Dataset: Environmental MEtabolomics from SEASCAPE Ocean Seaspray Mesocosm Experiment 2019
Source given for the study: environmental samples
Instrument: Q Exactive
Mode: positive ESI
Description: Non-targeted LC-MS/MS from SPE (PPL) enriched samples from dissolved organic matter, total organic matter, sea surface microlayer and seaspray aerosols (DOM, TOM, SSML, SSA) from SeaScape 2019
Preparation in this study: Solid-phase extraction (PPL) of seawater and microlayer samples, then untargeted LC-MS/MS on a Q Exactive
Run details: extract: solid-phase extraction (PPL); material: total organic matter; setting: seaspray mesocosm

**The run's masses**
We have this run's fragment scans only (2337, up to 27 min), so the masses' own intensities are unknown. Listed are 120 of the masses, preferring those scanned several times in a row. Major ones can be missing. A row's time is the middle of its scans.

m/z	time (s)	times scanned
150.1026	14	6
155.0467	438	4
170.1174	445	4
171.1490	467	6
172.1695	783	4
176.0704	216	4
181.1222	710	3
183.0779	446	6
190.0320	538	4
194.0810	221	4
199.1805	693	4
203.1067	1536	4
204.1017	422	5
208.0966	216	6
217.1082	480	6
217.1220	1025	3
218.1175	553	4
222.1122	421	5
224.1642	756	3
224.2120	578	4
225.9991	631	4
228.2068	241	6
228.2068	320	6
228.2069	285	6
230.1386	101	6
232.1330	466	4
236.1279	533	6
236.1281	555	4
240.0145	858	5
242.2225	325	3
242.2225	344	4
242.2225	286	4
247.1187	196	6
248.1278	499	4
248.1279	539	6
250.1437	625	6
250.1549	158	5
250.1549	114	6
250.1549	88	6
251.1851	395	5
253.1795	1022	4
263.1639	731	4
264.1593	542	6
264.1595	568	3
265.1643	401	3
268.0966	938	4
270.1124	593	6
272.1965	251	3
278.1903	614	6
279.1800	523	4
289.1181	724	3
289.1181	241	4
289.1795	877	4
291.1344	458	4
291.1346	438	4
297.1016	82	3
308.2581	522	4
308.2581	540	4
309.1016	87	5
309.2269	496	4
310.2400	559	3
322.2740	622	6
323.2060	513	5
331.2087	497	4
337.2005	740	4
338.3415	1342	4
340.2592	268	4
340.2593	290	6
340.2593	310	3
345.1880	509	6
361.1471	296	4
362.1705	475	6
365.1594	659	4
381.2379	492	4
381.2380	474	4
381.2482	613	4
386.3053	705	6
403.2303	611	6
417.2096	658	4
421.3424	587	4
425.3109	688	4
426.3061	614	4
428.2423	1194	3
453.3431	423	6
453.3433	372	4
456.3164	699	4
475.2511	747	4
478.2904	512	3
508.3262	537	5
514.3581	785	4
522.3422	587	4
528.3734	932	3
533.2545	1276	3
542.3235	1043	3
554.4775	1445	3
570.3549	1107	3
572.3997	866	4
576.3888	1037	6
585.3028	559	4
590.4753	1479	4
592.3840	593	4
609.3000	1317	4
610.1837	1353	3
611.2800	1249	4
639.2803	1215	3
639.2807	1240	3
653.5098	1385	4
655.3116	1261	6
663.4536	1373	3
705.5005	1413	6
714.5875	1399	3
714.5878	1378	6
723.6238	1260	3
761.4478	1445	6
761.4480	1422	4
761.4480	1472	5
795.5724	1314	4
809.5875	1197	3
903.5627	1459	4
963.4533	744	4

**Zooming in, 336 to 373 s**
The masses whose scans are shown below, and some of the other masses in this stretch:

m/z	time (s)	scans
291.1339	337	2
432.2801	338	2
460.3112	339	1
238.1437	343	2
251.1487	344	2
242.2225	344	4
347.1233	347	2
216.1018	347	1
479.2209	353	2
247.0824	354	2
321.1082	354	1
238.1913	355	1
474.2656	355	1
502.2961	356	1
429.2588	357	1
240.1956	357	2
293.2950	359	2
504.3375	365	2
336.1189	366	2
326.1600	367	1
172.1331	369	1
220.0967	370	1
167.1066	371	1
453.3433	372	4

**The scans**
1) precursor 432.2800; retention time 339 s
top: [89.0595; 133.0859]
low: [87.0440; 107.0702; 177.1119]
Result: [M+NH4]+ of C18H38O10, probably Nonaethylene glycol, OCCOCCOCCOCCOCCOCCOCCOCCOCCO. Estimated probability 0.86. Likely class: Organooxygen compounds.
Peaks:
87.0440 C4H7O2+
89.0595 C4H9O2+
107.0702 C4H11O3+
133.0859 C6H13O3+
177.1119 C8H17O4+
Chance of each structure for C18H38O10 [M+NH4]+:
Nonaethylene glycol, OCCOCCOCCOCCOCCOCCOCCOCCOCCO 0.86
none of these 0.14

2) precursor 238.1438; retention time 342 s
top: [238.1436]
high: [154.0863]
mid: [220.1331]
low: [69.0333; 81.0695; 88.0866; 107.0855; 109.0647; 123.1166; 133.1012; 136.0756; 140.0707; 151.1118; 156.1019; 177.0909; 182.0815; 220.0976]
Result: C13H20NO3+; most likely C13H19NO3 as [M+H]+. No structure assigned. Estimated probability 0.85.
Peaks:
69.0333 C4H5O+
81.0695 C6H9+
107.0855 C8H11+
109.0647 C7H9O+
123.1166 C9H15+
133.1012 C10H13+
136.0756 C8H10NO+
140.0707 C7H10NO2+ (loss of C6H10O)
151.1118 C10H15O+ (loss of C3H5NO2)
154.0863 C8H12NO2+ (loss of C5H8O)
156.1019 C8H14NO2+ (loss of C5H6O)
177.0909 C11H13O2+ (loss of C2H7NO)
182.0815 C9H12NO3+ (loss of C4H8)
220.1331 C13H18NO2+ (loss of H2O)
238.1436 C13H20NO3+ (precursor)

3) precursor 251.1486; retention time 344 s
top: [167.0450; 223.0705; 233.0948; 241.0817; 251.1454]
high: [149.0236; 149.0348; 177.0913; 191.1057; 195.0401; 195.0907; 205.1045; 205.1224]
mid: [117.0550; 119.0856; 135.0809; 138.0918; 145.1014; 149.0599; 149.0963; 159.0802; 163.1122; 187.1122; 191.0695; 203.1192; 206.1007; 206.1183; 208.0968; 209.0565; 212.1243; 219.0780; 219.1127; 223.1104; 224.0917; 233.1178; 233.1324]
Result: Ion formula C11H23O6+; adduct and structure open. A better scan would help confirm this.

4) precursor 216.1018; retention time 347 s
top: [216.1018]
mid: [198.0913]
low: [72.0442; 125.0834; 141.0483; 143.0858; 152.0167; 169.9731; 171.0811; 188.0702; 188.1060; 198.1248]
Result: C13H14NO2+; most likely C13H13NO2 as [M+H]+. No structure assigned. Estimated probability 0.79.
Peaks:
72.0442 C3H6NO+
143.0858 C11H11+ (loss of C2H3NO2)
171.0811 C12H11O+ (loss of CH3NO)
188.0702 C11H10NO2+ (loss of C2H4)
188.1060 C12H14NO+ (loss of CO)
198.0913 C13H12NO+ (loss of H2O)
216.1018 C13H14NO2+ (precursor)

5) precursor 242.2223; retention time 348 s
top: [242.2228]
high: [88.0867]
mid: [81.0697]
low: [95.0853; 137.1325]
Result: Ion formula probably C13H28N3O+. Estimated probability 0.78.
Peaks:
81.0697 C6H9+
88.0867 C3H10N3+
95.0853 C7H11+
137.1325 C10H17+
242.2228 C13H28N3O+ (precursor)

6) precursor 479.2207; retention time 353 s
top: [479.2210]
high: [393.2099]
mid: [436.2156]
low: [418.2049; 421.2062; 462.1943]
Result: Precursor loses NH3 to 462.1943, HNCO to 436.2156. Ranked ion formulas (unconfirmed): C24H35N2O6S+ 0.81. The first would be C24H31NO6S as [M+NH4]+. Under C24H35N2O6S+: peaks explained: 462.1943 C24H32NO6S+, 436.2156 C23H34NO5S+, 418.2049 C23H32NO4S+, 393.2099 C22H33O4S+. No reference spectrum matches.

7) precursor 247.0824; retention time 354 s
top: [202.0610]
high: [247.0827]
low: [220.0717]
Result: C11H11N4O3+; most likely C11H10N4O3 as [M+H]+. No structure assigned. Estimated probability 0.88.
Peaks:
202.0610 C10H8N3O2+ (loss of CH3NO)
220.0717 C10H10N3O3+ (loss of HCN)
247.0827 C11H11N4O3+ (precursor)

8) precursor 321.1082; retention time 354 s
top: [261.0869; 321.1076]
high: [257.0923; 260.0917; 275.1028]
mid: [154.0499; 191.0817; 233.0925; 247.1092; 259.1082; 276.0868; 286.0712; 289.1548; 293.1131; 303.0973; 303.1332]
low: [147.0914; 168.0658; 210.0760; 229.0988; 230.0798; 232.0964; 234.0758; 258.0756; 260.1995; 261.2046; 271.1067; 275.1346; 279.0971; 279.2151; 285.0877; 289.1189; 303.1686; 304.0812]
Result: Ion formula C15H17N2O6+; adduct and structure open. Estimated probability 0.98.
Peaks:
147.0914 C9H11N2+
154.0499 C7H8NO3+
168.0658 C8H10NO3+
191.0817 C10H11N2O2+
210.0760 C10H12NO4+
232.0964 C13H14NO3+ (loss of C2H3NO3)
233.0925 C12H13N2O3+ (loss of C3H4O3)
234.0758 C12H12NO4+ (loss of C3H5NO2)
257.0923 C14H13N2O3+ (loss of CH2O2 + H2O)
258.0756 C14H12NO4+ (loss of CH5NO2)
259.1082 C14H15N2O3+ (loss of CH2O3)
260.0917 C14H14NO4+ (loss of CH3NO2)
261.0869 C13H13N2O4+ (loss of C2H4O2)
275.1028 C14H15N2O4+ (loss of CH2O2)
276.0868 C14H14NO5+ (loss of CH3NO)
279.0971 C13H15N2O5+ (loss of C2H2O)
285.0877 C15H13N2O4+ (loss of 2 H2O)
286.0712 C15H12NO5+ (loss of H2O + NH3)
293.1131 C14H17N2O5+ (loss of CO)
303.0973 C15H15N2O5+ (loss of H2O)
304.0812 C15H14NO6+ (loss of NH3)
321.1076 C15H17N2O6+ (precursor)

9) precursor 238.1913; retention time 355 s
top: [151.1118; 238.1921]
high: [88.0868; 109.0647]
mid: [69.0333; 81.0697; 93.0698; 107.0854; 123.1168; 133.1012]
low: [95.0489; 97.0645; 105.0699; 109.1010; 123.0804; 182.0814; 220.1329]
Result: Ranked ion formulas (unconfirmed): C13H24N3O+ 0.54. The first would be C13H23N3O as [M+H]+. Under C13H24N3O+: fragments: 151.1118 C10H15O+, 133.1012 C10H13+, 123.1168 C9H15+, 123.0804 C8H11O+, 109.1010 C8H13+, 109.0647 C7H9O+, 107.0854 C8H11+, 105.0699 C8H9+, 97.0645 C6H9O+, 95.0489 C6H7O+, 93.0698 C7H9+, 88.0868 C3H10N3+, 81.0697 C6H9+, 69.0333 C4H5O+. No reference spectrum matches.

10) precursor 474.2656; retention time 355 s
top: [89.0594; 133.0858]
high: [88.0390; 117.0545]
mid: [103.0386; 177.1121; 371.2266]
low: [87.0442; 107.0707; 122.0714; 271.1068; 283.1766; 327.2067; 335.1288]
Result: Low-mass fragments fit 133.0858 C6H13O3+, 122.0714 C6H8N3+, 117.0545 C5H9O3+, 107.0707 C4H11O3+, 103.0386 C4H7O3+, 89.0594 C4H9O2+, 88.0390 C3H6NO2+, 87.0442 C4H7O2+. Commonly read as 133.0858 (polyethylene glycol unit), 89.0594 (polyethylene glycol unit), though other structures fit. Formula: undetermined. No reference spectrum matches.

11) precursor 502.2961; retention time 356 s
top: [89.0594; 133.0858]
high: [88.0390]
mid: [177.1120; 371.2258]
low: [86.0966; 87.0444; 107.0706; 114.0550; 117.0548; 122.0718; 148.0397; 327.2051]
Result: Low-mass fragments fit 133.0858 C6H13O3+, 107.0706 C4H11O3+, 89.0594 C4H9O2+, 88.0390 C3H6NO2+, 87.0444 C4H7O2+. Commonly read as 133.0858 (polyethylene glycol unit), 89.0594 (polyethylene glycol unit), though other structures fit. Formula: undetermined. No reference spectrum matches.

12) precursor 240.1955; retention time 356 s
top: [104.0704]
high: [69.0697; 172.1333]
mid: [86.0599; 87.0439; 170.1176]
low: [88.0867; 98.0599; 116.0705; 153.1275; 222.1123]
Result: C14H26NO2+; most likely C14H25NO2 as [M+H]+. No structure assigned. Estimated probability 0.85.
Peaks:
69.0697 C5H9+
86.0599 C4H8NO+
87.0439 C4H7O2+
98.0599 C5H8NO+
104.0704 C4H10NO2+
116.0705 C5H10NO2+
153.1275 C10H17O+ (loss of C4H9NO)
170.1176 C9H16NO2+ (loss of C5H10)
172.1333 C9H18NO2+ (loss of C5H8)
Chance of each structure for C14H25NO2 [M+H]+:
CC(C)=CCN(CC=C(C)C)CCCC(=O)O (in silico) 0.11
none of these 0.89

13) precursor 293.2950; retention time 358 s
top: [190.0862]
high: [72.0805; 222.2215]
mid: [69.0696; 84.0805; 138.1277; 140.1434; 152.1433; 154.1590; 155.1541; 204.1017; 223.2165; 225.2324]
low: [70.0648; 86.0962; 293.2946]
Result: Ion formula C19H37N2+; adduct and structure open. Estimated probability 0.99.
Peaks:
69.0696 C5H9+
70.0648 C4H8N+
72.0805 C4H10N+
84.0805 C5H10N+
86.0962 C5H12N+
138.1277 C9H16N+
140.1434 C9H18N+
152.1433 C10H18N+
154.1590 C10H20N+
155.1541 C9H19N2+
222.2215 C15H28N+ (loss of C4H9N)
223.2165 C14H27N2+ (loss of C5H10)
225.2324 C14H29N2+ (loss of C5H8)
293.2946 C19H37N2+ (precursor)

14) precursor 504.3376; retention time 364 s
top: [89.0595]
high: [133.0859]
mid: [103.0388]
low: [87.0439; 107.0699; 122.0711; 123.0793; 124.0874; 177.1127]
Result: C22H50NO11+; most likely C22H46O11 as [M+NH4]+. No structure assigned. Estimated probability 0.85.
Peaks:
87.0439 C4H7O2+
89.0595 C4H9O2+
103.0388 C4H7O3+
107.0699 C4H11O3+
133.0859 C6H13O3+
177.1127 C8H17O4+
Chance of each structure for C22H46O11 [M+NH4]+:
CCOCCOCCOCCOCCOCCOCCOCCOCCOCCOCCO 0.10
OCCOCCOCCOCCOCCCCOCCOCCOCCOCCOCCO 0.07
none of these 0.83

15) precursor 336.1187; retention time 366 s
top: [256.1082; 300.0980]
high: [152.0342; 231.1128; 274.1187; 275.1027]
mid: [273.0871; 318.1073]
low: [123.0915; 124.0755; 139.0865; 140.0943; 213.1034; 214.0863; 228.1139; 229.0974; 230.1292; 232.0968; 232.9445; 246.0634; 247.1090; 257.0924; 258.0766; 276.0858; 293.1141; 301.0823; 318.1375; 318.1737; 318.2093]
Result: Ion formula probably C15H18N3O6+. Estimated probability 0.65.
Peaks:
123.0915 C7H11N2+
124.0755 C7H10NO+
139.0865 C7H11N2O+
152.0342 C7H6NO3+
214.0863 C13H12NO2+
228.1139 C13H14N3O+
229.0974 C13H13N2O2+
230.1292 C13H16N3O+
231.1128 C13H15N2O2+
232.0968 C13H14NO3+
256.1082 C14H14N3O2+ (loss of CH4O4)
257.0924 C14H13N2O3+ (loss of CH5NO3)
258.0766 C14H12NO4+ (loss of CH6N2O2)
273.0871 C14H13N2O4+ (loss of CH5NO2)
274.1187 C14H16N3O3+ (loss of CH2O3)
275.1027 C14H15N2O4+ (loss of CH3NO2)
276.0858 C14H14NO5+ (loss of CH4N2O)
300.0980 C15H14N3O4+ (loss of 2 H2O)
301.0823 C15H13N2O5+ (loss of H2O + NH3)
318.1073 C15H16N3O5+ (loss of H2O)
Chance of each structure for C15H17N3O6 [M+H]+:
CC1=C(O)C(=O)C2=C(COC(N)=O)C3(O)C4C(CN3C2=C1O)N4C 0.14
COC1=C(C)C(O)=C2C(=C(COC(N)=O)C3(O)C4NC4CN23)C1=O 0.04
none of these 0.82

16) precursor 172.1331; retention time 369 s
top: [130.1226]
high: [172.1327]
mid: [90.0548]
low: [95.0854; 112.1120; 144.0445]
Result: C9H18NO2+; most likely C9H17NO2 as [M+H]+. No structure assigned. Estimated probability 0.87.
Peaks:
90.0548 C3H8NO2+ (loss of C6H10)
95.0854 C7H11+ (loss of C2H7NO2)
112.1120 C7H14N+ (loss of C2H4O2)
130.1226 C7H16NO+ (loss of C2H2O)
172.1327 C9H18NO2+ (precursor)

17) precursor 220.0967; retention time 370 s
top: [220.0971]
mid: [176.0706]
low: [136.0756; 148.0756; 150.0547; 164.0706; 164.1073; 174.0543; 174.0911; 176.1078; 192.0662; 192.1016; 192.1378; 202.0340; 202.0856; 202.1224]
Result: Ion formula C12H14NO3+; adduct and structure open. May be an in-source fragment. Estimated probability 1.00.
Peaks:
136.0756 C8H10NO+ (loss of C4H4O2)
148.0756 C9H10NO+ (loss of C3H4O2)
150.0547 C8H8NO2+ (loss of C4H6O)
164.0706 C9H10NO2+ (loss of C3H4O)
164.1073 C10H14NO+ (loss of C2O2)
174.0543 C10H8NO2+ (loss of C2H6O)
174.0911 C11H12NO+ (loss of CH2O2)
176.0706 C10H10NO2+ (loss of C2H4O)
176.1078 C11H14NO+ (loss of CO2)
192.0662 C10H10NO3+ (loss of C2H4)
192.1016 C11H14NO2+ (loss of CO)
202.0856 C12H12NO2+ (loss of H2O)
220.0971 C12H14NO3+ (precursor)

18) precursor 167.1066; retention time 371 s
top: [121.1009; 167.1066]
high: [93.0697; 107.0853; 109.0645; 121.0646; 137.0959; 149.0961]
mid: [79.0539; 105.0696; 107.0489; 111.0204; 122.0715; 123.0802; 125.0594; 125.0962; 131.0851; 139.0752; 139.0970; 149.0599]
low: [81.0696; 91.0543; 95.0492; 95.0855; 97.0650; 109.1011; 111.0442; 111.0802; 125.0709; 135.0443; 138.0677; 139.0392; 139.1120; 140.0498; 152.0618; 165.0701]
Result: Ion formula C10H15O2+; adduct and structure open. Estimated probability 1.00.
Peaks:
79.0539 C6H7+ (loss of C4H8O2)
81.0696 C6H9+ (loss of C4H6O2)
91.0543 C7H7+ (loss of C3H8O2)
93.0697 C7H9+ (loss of C3H6O2)
95.0492 C6H7O+ (loss of C4H8O)
95.0855 C7H11+ (loss of C3H4O2)
97.0650 C6H9O+ (loss of C4H6O)
105.0696 C8H9+ (loss of C2H6O2)
107.0489 C7H7O+ (loss of C3H8O)
107.0853 C8H11+ (loss of C2H4O2)
109.0645 C7H9O+ (loss of C3H6O)
109.1011 C8H13+ (loss of C2H2O2)
111.0442 C6H7O2+ (loss of C4H8)
111.0802 C7H11O+ (loss of C3H4O)
121.0646 C8H9O+ (loss of C2H6O)
121.1009 C9H13+ (loss of CH2O2)
122.0715 C8H10O+•
123.0802 C8H11O+ (loss of C2H4O)
125.0594 C7H9O2+ (loss of C3H6)
125.0962 C8H13O+ (loss of C2H2O)
131.0851 C10H11+ (loss of 2 H2O)
137.0959 C9H13O+ (loss of CH2O)
139.0752 C8H11O2+ (loss of C2H4)
139.1120 C9H15O+ (loss of CO)
149.0961 C10H13O+ (loss of H2O)
167.1066 C10H15O2+ (precursor)

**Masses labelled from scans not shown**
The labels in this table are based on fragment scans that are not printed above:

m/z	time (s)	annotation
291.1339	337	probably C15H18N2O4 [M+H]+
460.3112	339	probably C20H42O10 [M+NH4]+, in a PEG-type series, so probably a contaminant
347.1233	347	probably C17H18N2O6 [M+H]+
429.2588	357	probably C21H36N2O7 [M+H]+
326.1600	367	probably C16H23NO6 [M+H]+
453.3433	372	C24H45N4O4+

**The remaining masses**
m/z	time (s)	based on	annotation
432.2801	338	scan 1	likely Nonaethylene glycol, C18H38O10 [M+NH4]+, usually a lab contaminant
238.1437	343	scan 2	probably C13H19NO3 [M+H]+
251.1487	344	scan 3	probably C11H23O6+
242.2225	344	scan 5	tentatively C13H28N3O+
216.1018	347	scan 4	probably C13H13NO2 [M+H]+
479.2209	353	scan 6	no label
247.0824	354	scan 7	probably C11H10N4O3 [M+H]+
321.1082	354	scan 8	C15H17N2O6+
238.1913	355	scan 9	no label
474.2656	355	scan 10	no label
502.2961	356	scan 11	no label
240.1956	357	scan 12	probably C14H25NO2 [M+H]+
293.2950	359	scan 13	C19H37N2+
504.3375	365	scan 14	probably C22H46O11 [M+NH4]+, in a PEG-type series, so probably a contaminant
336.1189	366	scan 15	tentatively C15H18N3O6+
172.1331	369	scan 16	probably C9H17NO2 [M+H]+
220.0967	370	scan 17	C12H14NO3+
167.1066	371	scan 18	C10H15O2+